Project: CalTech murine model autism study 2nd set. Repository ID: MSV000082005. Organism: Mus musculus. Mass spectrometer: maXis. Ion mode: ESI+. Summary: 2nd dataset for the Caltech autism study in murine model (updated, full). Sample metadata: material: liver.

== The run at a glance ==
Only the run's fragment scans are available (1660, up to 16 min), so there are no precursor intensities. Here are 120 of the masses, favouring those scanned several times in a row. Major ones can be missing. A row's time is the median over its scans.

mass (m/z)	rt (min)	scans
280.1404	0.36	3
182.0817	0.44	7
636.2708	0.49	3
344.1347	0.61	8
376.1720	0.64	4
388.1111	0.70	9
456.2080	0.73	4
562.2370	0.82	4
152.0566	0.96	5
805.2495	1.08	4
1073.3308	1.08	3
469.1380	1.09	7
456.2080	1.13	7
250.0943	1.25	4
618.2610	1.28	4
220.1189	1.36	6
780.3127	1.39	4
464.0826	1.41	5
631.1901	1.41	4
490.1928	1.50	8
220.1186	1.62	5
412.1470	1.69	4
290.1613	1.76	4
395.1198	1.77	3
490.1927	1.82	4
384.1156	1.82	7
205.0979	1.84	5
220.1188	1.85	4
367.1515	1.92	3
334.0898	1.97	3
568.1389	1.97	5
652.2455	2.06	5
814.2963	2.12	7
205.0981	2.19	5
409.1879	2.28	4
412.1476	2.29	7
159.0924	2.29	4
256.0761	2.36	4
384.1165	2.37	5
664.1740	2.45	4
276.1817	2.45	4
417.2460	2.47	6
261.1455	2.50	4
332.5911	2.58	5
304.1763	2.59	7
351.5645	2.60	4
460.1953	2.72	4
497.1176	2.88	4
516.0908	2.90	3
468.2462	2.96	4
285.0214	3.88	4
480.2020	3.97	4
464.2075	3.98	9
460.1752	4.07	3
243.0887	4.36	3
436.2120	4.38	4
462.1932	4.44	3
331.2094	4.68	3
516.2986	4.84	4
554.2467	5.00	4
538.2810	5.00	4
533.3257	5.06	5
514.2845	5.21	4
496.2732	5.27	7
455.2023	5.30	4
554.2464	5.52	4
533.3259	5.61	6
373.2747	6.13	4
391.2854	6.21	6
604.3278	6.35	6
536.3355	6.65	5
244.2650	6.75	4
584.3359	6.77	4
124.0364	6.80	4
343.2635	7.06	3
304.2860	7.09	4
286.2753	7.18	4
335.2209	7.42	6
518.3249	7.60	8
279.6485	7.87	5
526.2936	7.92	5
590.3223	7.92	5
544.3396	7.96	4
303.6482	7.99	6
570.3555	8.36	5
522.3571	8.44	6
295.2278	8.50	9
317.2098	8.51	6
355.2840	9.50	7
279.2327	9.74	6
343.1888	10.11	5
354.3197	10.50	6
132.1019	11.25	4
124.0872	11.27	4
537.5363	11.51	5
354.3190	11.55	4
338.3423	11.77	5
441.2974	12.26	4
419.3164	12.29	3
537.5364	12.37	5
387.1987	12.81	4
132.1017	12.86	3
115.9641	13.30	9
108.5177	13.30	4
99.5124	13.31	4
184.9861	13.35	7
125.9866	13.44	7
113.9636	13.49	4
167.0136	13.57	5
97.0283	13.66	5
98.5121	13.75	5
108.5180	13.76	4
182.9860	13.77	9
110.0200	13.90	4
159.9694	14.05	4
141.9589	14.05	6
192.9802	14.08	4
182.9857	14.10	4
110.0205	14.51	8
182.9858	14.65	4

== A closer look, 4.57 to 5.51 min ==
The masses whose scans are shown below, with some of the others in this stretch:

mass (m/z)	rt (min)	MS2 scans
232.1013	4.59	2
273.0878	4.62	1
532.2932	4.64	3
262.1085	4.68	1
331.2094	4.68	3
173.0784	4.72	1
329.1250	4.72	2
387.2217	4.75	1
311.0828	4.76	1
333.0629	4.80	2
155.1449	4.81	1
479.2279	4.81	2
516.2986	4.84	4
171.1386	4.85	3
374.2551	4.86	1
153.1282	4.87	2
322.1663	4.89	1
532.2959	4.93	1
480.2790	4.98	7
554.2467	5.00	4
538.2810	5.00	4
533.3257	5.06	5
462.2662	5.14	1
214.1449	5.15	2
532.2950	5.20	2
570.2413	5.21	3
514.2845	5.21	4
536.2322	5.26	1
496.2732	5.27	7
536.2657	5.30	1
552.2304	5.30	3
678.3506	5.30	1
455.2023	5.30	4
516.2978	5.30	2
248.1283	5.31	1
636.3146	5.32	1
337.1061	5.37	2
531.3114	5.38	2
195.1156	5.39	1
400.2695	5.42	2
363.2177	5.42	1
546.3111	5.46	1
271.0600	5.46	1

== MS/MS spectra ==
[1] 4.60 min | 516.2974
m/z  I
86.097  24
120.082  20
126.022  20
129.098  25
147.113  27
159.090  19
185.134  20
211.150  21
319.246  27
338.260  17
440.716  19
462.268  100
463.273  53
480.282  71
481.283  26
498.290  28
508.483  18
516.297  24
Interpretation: Best ion formula, uncertain: C26H46NO7S+.
Peaks:
  86.097 C5H12N+
  120.082 C8H10N+
  126.022 C2H8NO3S+
  185.134 C14H17+
  211.150 C16H19+
  319.246 C21H35S+
  338.260 C24H34O+•
  462.268 C26H40NO4S+ (3 H2O lost)
  463.273 C23H43O7S+ (C3H3N lost)
  480.282 C26H42NO5S+ (2 H2O lost)
  498.290 C26H44NO6S+ (H2O lost)
  516.297 precursor

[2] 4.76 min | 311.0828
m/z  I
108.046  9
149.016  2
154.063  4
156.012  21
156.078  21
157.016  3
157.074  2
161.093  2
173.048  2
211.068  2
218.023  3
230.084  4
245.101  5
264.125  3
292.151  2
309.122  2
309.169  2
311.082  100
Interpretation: Level 3: C12H14N4O4S | [M+H]+ | Sulfadimethoxine or isomer | COc1cc(NS(=O)(=O)c2ccc(N)cc2)nc(OC)n1 The isomer Sulfadoxine (COc1ncnc(NS(=O)(=O)c2ccc(N)cc2)c1OC) fits about as well. (Benzenoids > Benzene and substituted derivatives).
Peaks:
  154.063 C8H10O3+•
  156.012 C6H6NO2S+
  156.078 C6H10N3O2+
  218.023 C6H8N3O4S+ (C6H7N lost)
  311.082 precursor

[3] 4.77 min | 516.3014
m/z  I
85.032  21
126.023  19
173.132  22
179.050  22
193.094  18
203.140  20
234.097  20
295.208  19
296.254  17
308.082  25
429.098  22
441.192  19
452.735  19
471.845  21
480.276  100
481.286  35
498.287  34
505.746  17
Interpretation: Best ion formula, uncertain: C26H46NO7S+.
Peaks:
  126.023 C2H8NO3S+
  173.132 C13H17+
  179.050 C13H7O+
  308.082 C11H18NO7S+
  480.276 C26H42NO5S+ (2 H2O lost)
  481.286 C26H43NO5S+•
  498.287 C26H44NO6S+ (H2O lost)

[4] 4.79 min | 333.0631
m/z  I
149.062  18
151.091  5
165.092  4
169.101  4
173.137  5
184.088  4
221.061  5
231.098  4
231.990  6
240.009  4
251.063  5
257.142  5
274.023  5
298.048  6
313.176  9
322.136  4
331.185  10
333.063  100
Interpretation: Appears at about the same time as scan 2, and the two masses fit one molecule, C12H14N4O4S, as [M+H]+ there and [M+Na]+ here. So this ion is probably C12H14N4NaO4S+.

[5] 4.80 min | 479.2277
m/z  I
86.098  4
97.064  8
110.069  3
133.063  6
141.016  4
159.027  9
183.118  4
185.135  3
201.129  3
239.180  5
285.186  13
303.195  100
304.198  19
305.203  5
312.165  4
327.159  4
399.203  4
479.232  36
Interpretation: Likely formula C25H34O9 ([M+H]+, ion C25H35O9+). This scan alone may not settle the call.
Structure candidates for C25H34O9 [M+H]+, most likely first:
  4-Hadg, CC12CCC3C(CCC4=C(OC5OC(C(=O)O)C(O)C(O)C5O)C(=O)CCC43C)C1CCC2=O: 0.15
  none of these: 0.85
Peaks:
  97.064 C6H9O+
  239.180 C18H23+
  285.186 C19H25O2+
  303.195 C19H27O3+
  479.232 precursor

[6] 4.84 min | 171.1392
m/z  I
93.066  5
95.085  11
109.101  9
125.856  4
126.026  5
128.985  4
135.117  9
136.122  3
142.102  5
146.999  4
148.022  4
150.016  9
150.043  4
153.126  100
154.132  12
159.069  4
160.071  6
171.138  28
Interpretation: Likely formula C10H18O2 ([M+H]+, ion C10H19O2+).

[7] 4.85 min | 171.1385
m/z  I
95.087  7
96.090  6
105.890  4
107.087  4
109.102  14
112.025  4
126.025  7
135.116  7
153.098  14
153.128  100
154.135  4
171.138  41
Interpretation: Likely formula C10H18O2 ([M+H]+, ion C10H19O2+). This scan alone may not settle the call.
Structure candidates for C10H18O2 [M+H]+, most likely first:
  delta-Decalactone, CCCCCC1CCCC(=O)O1: 0.08
  7-butan-2-yloxepan-2-one, CCC(C)C1CCCCC(=O)O1: 0.07
  gamma-Decalactone, CCCCCCC1CCC(=O)O1: 0.04
  none of these: 0.81
Peaks:
  95.087 C7H11+ (C3H8O2 lost)
  109.102 C8H13+ (C2H6O2 lost)
  153.128 C10H17O+ (H2O lost)
  171.138 precursor

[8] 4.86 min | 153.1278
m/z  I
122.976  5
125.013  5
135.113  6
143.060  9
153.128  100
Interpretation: Likely formula C10H16O ([M+H]+, ion C10H17O+).

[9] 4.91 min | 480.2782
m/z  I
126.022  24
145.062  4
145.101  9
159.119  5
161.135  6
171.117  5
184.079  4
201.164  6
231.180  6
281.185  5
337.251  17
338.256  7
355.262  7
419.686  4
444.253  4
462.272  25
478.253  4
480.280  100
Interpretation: The ion is C26H42NO5S+. Class: Steroids and steroid derivatives. May be an in-source fragment.
Peaks:
  126.022 C2H8NO3S+
  145.101 C11H13+
  161.135 C9H21S+
  171.117 C13H15+
  184.079 C9H14NOS+
  201.164 C15H21+
  337.251 C24H33O+
  355.262 C24H35O2+
  462.272 C26H40NO4S+ (H2O lost)
  480.280 precursor

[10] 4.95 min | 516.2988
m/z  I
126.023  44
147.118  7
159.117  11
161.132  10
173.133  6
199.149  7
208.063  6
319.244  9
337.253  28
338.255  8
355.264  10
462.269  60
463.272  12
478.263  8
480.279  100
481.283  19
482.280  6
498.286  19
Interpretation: Tentative: taurohyocholic acid (C26H45NO7S, [M+H]+), CC(CCC(=O)NCCS(=O)(=O)O)C1CCC2C3C(O)C(O)C4CC(O)CCC4(C)C3CCC12C, or a close isomer. Ambiguous: Taurocholic acid (CC(CCC(O)=NCCS(=O)(=O)O)C1CCC2C3C(O)CC4CC(O)CCC4(C)C3CC(O)C12C) fits too.
Peaks:
  126.023 C2H8NO3S+
  147.118 C11H15+
  159.117 C12H15+
  161.132 C12H17+
  173.133 C13H17+
  199.149 C15H19+
  208.063 C7H14NO4S+
  337.253 C24H33O+
  355.264 C24H35O2+
  462.269 C26H40NO4S+ (3 H2O lost)
  480.279 C26H42NO5S+ (2 H2O lost)

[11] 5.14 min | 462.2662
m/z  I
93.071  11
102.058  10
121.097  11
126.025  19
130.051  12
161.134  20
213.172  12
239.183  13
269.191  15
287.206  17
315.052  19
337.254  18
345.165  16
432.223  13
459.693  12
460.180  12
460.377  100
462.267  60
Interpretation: Low-mass fragments fit 161.134 C12H17+, 130.051 C5H8NO3+, 121.097 C4H13N2O2+, 93.071 C7H9+.

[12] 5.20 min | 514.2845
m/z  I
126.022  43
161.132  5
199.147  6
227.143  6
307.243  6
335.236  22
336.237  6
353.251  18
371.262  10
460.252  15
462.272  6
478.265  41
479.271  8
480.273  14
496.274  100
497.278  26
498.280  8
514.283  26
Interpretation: The ion is C26H44NO7S+. Class: Steroids and steroid derivatives.
Peaks:
  126.022 C2H8NO3S+
  199.147 C15H19+
  227.143 C16H19O+
  307.243 C23H31+
  335.236 C24H31O+
  460.252 C26H38NO4S+ (3 H2O lost)
  478.265 C26H40NO5S+ (2 H2O lost)
  496.274 C26H42NO6S+ (H2O lost)
  514.283 precursor

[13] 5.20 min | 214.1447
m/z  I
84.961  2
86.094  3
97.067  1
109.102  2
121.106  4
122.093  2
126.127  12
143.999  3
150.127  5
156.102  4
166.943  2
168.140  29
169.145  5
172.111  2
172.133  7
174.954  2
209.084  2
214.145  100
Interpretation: Likely formula C11H19NO3 ([M+H]+, ion C11H20NO3+). Class: Carboxylic acids and derivatives.
Structure candidates for C11H19NO3 [M+H]+, most likely first:
  4-methyl-2-[[(Z)-4-oxopent-2-en-2-yl]amino]pentanoic acid, CC(=O)C=C(C)NC(CC(C)C)C(=O)O: 0.15
  CCC(C)C(NC(C)=CC(C)=O)C(=O)O (in silico): 0.03
  none of these: 0.82
Peaks:
  109.102 C8H13+
  126.127 C8H16N+ (C3H4O3 lost)
  150.127 C10H16N+ (CH2O2 + H2O lost)
  156.102 C8H14NO2+ (C3H6O lost)
  168.140 C10H18NO+ (CH2O2 lost)
  172.133 C9H18NO2+ (C2H2O lost)
  214.145 precursor

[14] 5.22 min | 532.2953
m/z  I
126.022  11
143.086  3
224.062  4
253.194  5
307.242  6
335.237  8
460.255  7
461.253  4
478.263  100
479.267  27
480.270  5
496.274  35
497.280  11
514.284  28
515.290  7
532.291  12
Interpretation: Tentatively CC(CC(O)C(=O)NCCS(=O)(=O)O)C1CCC2C3C(O)CC4CC(O)CCC4(C)C3CC(O)C12C or a related isomer (C26H45NO8S, [M+H]+). Class: Steroids and steroid derivatives.
Structure candidates for C26H45NO8S [M+H]+, most likely first:
  CC(CC(O)C(=O)NCCS(=O)(=O)O)C1CCC2C3C(O)CC4CC(O)CCC4(C)C3CC(O)C12C: 0.20
  CC(CC(O)C(=O)NCCS(=O)(=O)O)C1CC(O)C2C3C(O)CC4CC(O)CCC4(C)C3CCC12C: 0.03
  none of these: 0.77
Peaks:
  126.022 C2H8NO3S+
  253.194 C19H25+
  307.242 C23H31+
  335.237 C24H31O+
  460.255 C26H38NO4S+
  478.263 C26H40NO5S+ (3 H2O lost)
  496.274 C26H42NO6S+ (2 H2O lost)
  514.284 C26H44NO7S+ (H2O lost)
  532.291 precursor

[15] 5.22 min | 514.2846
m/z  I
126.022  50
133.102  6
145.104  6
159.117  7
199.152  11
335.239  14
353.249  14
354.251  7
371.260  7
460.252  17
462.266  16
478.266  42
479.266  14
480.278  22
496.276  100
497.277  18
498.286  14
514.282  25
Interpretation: Comes out with scan 14, and together they fit one molecule, C26H45NO8S, as [M+H]+ there and [M+H-H2O]+ here. So this ion is probably C26H44NO7S+.
Structure candidates for C26H43NO7S [M+H]+, most likely first:
  CC(CCC(=O)NCCS(=O)(=O)O)C1CCC2C3C(=O)C(O)C4CC(O)CCC4(C)C3CCC12C (in silico): 0.11
  7-oxo-taurodeoxycholate, CC(CCC(=O)NCCS(=O)(=O)O)C1CCC2C3C(=O)CC4CC(O)CCC4(C)C3CC(O)C12C: 0.09
  none of these: 0.80
Peaks:
  126.022 C2H8NO3S+
  133.102 C10H13+
  145.104 C8H17S+
  159.117 C12H15+
  199.152 C12H23S+
  353.249 C24H33O2+
  460.252 C26H38NO4S+ (3 H2O lost)
  478.266 C26H40NO5S+ (2 H2O lost)
  496.276 C26H42NO6S+ (H2O lost)
  514.282 precursor

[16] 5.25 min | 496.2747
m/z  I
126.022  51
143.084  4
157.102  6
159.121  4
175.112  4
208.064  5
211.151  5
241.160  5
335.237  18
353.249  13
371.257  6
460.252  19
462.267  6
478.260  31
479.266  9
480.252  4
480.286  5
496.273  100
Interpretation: Comes out with scan 14, and the two masses fit one molecule, C26H45NO8S, as [M+H]+ there and [M+H-2H2O]+ here. The ion is then C26H42NO6S+.
Structure candidates for C26H41NO6S [M+H]+, most likely first:
  CC(CCC(=O)NCCS(=O)(=O)O)C1CCC2C3CCC4CC(=O)CCC4(C)C3=CC(O)C12C (in silico): 0.10
  CC(CCC(=O)NCCS(=O)(=O)O)C1CCC2C3C(=O)C=C4CC(O)CCC4(C)C3CCC12C (in silico): 0.04
  CC(CCC(=O)NCCS(=O)(=O)O)C1CCC2C3=C(C(=O)CC21C)C1(C)CCC(O)CC1CC3 (in silico): 0.04
  none of these: 0.82
Peaks:
  126.022 C2H8NO3S+
  157.102 C12H13+
  159.121 C9H19S+
  175.112 C12H15O+
  208.064 C7H14NO4S+
  211.151 C13H23S+
  241.160 C17H21O+
  335.237 C24H31O+
  371.257 C24H35O3+
  460.252 C26H38NO4S+ (2 H2O lost)
  496.273 precursor

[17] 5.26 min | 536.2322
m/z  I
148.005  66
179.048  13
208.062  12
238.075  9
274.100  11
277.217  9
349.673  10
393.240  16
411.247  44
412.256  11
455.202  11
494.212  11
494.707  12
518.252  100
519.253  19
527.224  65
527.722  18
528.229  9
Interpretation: Unknown.

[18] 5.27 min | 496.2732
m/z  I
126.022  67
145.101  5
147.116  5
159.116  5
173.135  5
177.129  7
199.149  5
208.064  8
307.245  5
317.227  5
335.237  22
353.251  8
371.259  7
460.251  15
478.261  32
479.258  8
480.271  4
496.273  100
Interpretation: Appears at about the same time as scan 14, and the two masses fit one molecule, C26H45NO8S, as [M+H]+ there and [M+H-2H2O]+ here. That would make the ion C26H42NO6S+.
Peaks:
  126.022 C2H8NO3S+
  145.101 C11H13+
  159.116 C12H15+
  173.135 C10H21S+
  177.129 C12H17O+
  199.149 C15H19+
  208.064 C7H14NO4S+
  317.227 C24H29+
  335.237 C24H31O+
  460.251 C26H38NO4S+ (2 H2O lost)
  478.261 C26H40NO5S+ (H2O lost)
  496.273 precursor

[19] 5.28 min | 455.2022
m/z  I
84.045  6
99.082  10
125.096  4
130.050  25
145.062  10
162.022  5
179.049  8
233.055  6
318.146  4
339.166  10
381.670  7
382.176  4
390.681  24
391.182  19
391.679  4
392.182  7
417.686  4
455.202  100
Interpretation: Low-mass fragments fit 130.050 C5H8NO3+, 84.045 C4H6NO+. Possible markers: 84.045 (glutamate or glutamine fragment).

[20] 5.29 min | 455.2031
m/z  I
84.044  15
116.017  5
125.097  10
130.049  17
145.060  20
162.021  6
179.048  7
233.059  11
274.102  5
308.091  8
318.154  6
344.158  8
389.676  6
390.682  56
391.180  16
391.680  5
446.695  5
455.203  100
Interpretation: Low-mass fragments fit 145.060 C5H9N2O3+, 84.044 C4H6NO+. Possible markers: 84.044 (glutamate or glutamine fragment).

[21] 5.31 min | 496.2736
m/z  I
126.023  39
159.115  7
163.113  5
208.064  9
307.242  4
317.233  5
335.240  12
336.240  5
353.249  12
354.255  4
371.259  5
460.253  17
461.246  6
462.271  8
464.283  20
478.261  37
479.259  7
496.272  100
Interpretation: Appears at about the same time as scan 14, and the two masses fit one molecule, C26H45NO8S, as [M+H]+ there and [M+H-2H2O]+ here. So this ion is probably C26H42NO6S+.
Structure candidates for C26H41NO6S [M+H]+, most likely first:
  CC(CCC(=O)NCCS(=O)(=O)O)C1CCC2C3CCC4CC(=O)CCC4(C)C3=CC(O)C12C (in silico): 0.10
  CC(CCC(=O)NCCS(=O)(=O)O)C1CCC2C3C(=O)C=C4CC(O)CCC4(C)C3CCC12C (in silico): 0.04
  CC(CCC(=O)NCCS(=O)(=O)O)C1CCC2C3=C(C(=O)CC21C)C1(C)CCC(O)CC1CC3 (in silico): 0.04
  none of these: 0.82
Peaks:
  126.023 C2H8NO3S+
  163.113 C11H15O+
  208.064 C7H14NO4S+
  307.242 C23H31+
  353.249 C24H33O2+
  371.259 C24H35O3+
  460.253 C26H38NO4S+ (2 H2O lost)
  478.261 C26H40NO5S+ (H2O lost)
  496.272 precursor

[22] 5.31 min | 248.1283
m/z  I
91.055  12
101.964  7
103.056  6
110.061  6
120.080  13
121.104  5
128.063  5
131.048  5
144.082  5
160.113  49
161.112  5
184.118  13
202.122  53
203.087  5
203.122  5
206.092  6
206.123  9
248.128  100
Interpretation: Likely formula C14H17NO3 ([M+H]+, ion C14H18NO3+). Class: Carboxylic acids and derivatives.
Structure candidates for C14H17NO3 [M+H]+, most likely first:
  2-(4-oxopent-2-en-2-ylamino)-3-phenylpropanoic acid, CC(=O)C=C(C)NC(Cc1ccccc1)C(=O)O: 0.24
  none of these: 0.76
Peaks:
  91.055 C7H7+
  110.061 C6H8NO+
  120.080 C8H10N+
  131.048 C9H7O+
  144.082 C10H10N+
  160.113 C11H14N+ (C3H4O3 lost)
  202.122 C13H16NO+ (CH2O2 lost)
  248.128 precursor

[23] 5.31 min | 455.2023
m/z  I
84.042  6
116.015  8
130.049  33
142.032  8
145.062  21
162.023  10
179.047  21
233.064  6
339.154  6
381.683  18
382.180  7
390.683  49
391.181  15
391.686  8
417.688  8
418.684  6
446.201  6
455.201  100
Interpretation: No annotation.

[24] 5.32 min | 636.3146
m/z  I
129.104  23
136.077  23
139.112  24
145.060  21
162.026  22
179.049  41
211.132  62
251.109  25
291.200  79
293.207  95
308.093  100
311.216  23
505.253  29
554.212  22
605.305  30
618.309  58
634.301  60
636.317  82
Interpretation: Precursor loses H2O to 618.309. Low-mass fragments fit 136.077 C8H10NO+, 129.104 C6H13N2O+. Possible markers: 136.077 (tyrosine immonium).

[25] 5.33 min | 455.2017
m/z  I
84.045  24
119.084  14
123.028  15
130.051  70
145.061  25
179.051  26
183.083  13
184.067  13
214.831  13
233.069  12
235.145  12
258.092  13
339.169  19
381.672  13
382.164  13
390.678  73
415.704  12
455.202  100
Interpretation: Low-mass fragments fit 130.051 C5H8NO3+, 84.045 C4H6NO+. Possible markers: 84.045 (glutamate or glutamine fragment).

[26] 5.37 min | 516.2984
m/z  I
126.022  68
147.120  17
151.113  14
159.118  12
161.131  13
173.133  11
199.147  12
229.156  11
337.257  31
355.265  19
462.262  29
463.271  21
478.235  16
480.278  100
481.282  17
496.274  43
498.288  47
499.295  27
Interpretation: Likely taurohyocholic acid, CC(CCC(=O)NCCS(=O)(=O)O)C1CCC2C3C(O)C(O)C4CC(O)CCC4(C)C3CCC12C or a close isomer (C26H45NO7S, [M+H]+). Class: Steroids and steroid derivatives.
Structure candidates for C26H45NO7S [M+H]+, most likely first:
  taurohyocholic acid, CC(CCC(=O)NCCS(=O)(=O)O)C1CCC2C3C(O)C(O)C4CC(O)CCC4(C)C3CCC12C: 0.19
  CC(CCC(=O)NCCS(=O)(=O)O)C1CCC2C3CC(O)C4CC(O)CCC4(C)C3CC(O)C12C: 0.05
  CC(CCC(=O)NCCS(=O)(=O)O)C1CCC2C3(O)CCC4CC(O)CCC4(C)C3CC(O)C12C: 0.03
  none of these: 0.73
Peaks:
  126.022 C2H8NO3S+
  147.120 C8H19S+
  151.113 C10H15O+
  159.118 C12H15+
  173.133 C13H17+
  337.257 C21H37OS+
  355.265 C24H35O2+
  463.271 C23H43O7S+ (C3H3N lost)
  480.278 C26H42NO5S+ (2 H2O lost)
  498.288 C26H44NO6S+ (H2O lost)
  499.295 C26H45NO6S+•

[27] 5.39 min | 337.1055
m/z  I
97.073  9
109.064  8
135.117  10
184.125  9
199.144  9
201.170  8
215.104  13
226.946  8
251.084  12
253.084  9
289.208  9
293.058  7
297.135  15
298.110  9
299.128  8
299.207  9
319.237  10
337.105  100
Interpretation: Best ion formula, uncertain: C18H18NaO5+.

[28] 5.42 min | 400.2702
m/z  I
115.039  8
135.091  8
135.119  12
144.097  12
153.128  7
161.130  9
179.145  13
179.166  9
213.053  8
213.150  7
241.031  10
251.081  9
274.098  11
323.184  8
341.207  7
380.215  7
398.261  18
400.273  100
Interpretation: Best ion formula, uncertain: C21H38NO6+. This scan alone may not settle the call.

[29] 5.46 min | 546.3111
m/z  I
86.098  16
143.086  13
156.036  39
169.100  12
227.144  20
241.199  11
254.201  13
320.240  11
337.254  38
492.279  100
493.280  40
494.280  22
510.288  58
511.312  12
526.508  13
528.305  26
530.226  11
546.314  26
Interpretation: Likely formula C27H47NO8S ([M+H]+, ion C27H48NO8S+). Class: Steroids and steroid derivatives.
Structure candidates for C27H47NO8S [M+H]+, most likely first:
  CC(CCC(=O)NC(CO)CS(=O)(=O)O)C1CCC2C3C(O)CC4CC(O)CCC4(C)C3CC(O)C12C: 0.44
  CC(CCC(=O)NCC(O)CS(=O)(=O)O)C1CCC2C3C(O)CC4CC(O)CCC4(C)C3CC(O)C12C (in silico): 0.07
  none of these: 0.49
Peaks:
  86.098 C5H12N+
  143.086 C11H11+
  227.144 C16H19O+
  241.199 C15H29S+
  320.240 C20H34NS+
  337.254 C24H33O+
  492.279 C27H42NO5S+ (3 H2O lost)
  494.280 C23H44NO8S+ (C4H4 lost)
  510.288 C27H44NO6S+ (2 H2O lost)
  511.312 C27H45NO8+•
  546.314 precursor

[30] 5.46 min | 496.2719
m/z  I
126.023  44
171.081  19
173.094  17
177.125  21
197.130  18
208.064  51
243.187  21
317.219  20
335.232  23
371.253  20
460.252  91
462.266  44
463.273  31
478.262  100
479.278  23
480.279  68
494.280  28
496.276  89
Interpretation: This mass peaks at the same time as that of scan 14, and the two masses fit one molecule, C26H45NO8S, as [M+H]+ there and [M+H-2H2O]+ here. That would make the ion C26H42NO6S+.

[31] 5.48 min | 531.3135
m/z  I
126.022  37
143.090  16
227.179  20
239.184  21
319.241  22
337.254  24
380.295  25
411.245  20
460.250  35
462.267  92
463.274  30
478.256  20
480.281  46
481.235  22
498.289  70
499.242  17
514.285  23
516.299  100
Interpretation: Best ion formula, uncertain: C26H47N2O7S+. Another ion of the same compound would help confirm this.
Peaks:
  126.022 C2H8NO3S+
  143.090 C8H15S+
  227.179 C17H23+
  239.184 C15H27S+
  380.295 C23H40O4+•
  463.274 C23H43O7S+ (C3H4N2 lost)
  514.285 C26H44NO7S+ (NH3 lost)

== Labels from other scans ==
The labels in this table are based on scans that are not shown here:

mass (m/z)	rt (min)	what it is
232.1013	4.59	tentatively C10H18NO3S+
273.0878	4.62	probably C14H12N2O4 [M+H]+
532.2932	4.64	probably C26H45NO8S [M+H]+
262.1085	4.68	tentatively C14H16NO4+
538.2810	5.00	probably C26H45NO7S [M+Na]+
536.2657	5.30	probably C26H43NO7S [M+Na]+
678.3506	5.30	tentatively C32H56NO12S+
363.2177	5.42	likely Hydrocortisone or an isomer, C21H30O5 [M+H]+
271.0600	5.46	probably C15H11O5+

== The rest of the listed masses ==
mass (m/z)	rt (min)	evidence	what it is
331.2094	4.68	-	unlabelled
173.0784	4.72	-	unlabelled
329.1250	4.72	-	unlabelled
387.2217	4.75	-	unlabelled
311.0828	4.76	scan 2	tentatively Sulfadimethoxine or an isomer, C12H14N4O4S [M+H]+, often an added standard
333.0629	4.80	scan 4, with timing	probably [M+Na]+ of the molecule that gives 311.0828 (tentatively Sulfadimethoxine or an isomer), often an added standard
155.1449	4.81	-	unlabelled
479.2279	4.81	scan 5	probably C25H34O9 [M+H]+
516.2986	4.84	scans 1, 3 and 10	tentatively taurohyocholic acid or an isomer, C26H45NO7S [M+H]+
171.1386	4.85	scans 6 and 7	probably C10H18O2 [M+H]+
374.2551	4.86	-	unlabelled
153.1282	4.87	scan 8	probably C10H16O [M+H]+
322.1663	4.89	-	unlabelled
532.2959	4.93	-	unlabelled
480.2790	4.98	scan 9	C26H42NO5S+
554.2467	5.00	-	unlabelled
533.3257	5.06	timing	probably [M+NH4]+ of the molecule that gives 538.2810 (C26H45NO7S)
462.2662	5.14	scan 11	unlabelled
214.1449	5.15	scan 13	probably C11H19NO3 [M+H]+
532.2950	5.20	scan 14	tentatively CC(CC(O)C(=O)NCCS(=O)(=O)O)C1CCC2C3C(O)CC4CC(O)CCC4(C)C3CC(O)C12C or an isomer, C26H45NO8S [M+H]+
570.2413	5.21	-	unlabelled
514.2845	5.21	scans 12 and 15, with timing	probably [M+H-H2O]+ of the molecule that gives 532.2950 (C26H45NO8S)
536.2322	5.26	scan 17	unlabelled
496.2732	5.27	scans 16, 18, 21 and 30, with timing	probably [M+H-2H2O]+ of the molecule that gives 532.2950 (C26H45NO8S)
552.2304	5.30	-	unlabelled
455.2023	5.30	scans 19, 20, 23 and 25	unlabelled
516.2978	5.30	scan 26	likely taurohyocholic acid or an isomer, C26H45NO7S [M+H]+
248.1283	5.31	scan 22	probably C14H17NO3 [M+H]+
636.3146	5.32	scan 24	unlabelled
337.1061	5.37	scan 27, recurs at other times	tentatively C18H18NaO5+ (perhaps background, or a peak's tail)
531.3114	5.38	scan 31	tentatively C26H47N2O7S+
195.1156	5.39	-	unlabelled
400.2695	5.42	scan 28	tentatively C21H38NO6+
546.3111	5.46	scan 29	probably C27H47NO8S [M+H]+

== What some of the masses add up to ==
- At 4.76 min, 2 masses probably come from one molecule, tentatively Sulfadimethoxine or an isomer (C12H14N4O4S), often an added standard: 311.0828 [M+H]+ and 333.0629 [M+Na]+.
- At 5.00 min, 2 masses probably come from one molecule, C26H45NO7S: 538.2810 [M+Na]+ and 533.3257 [M+NH4]+.
- At 5.20 min, 3 masses probably come from one molecule, tentatively CC(CC(O)C(=O)NCCS(=O)(=O)O)C1CCC2C3C(O)CC4CC(O)CCC4(C)C3CC(O)C12C or an isomer (C26H45NO8S): 532.2950 [M+H]+, 514.2845 [M+H-H2O]+ and 496.2732 [M+H-2H2O]+.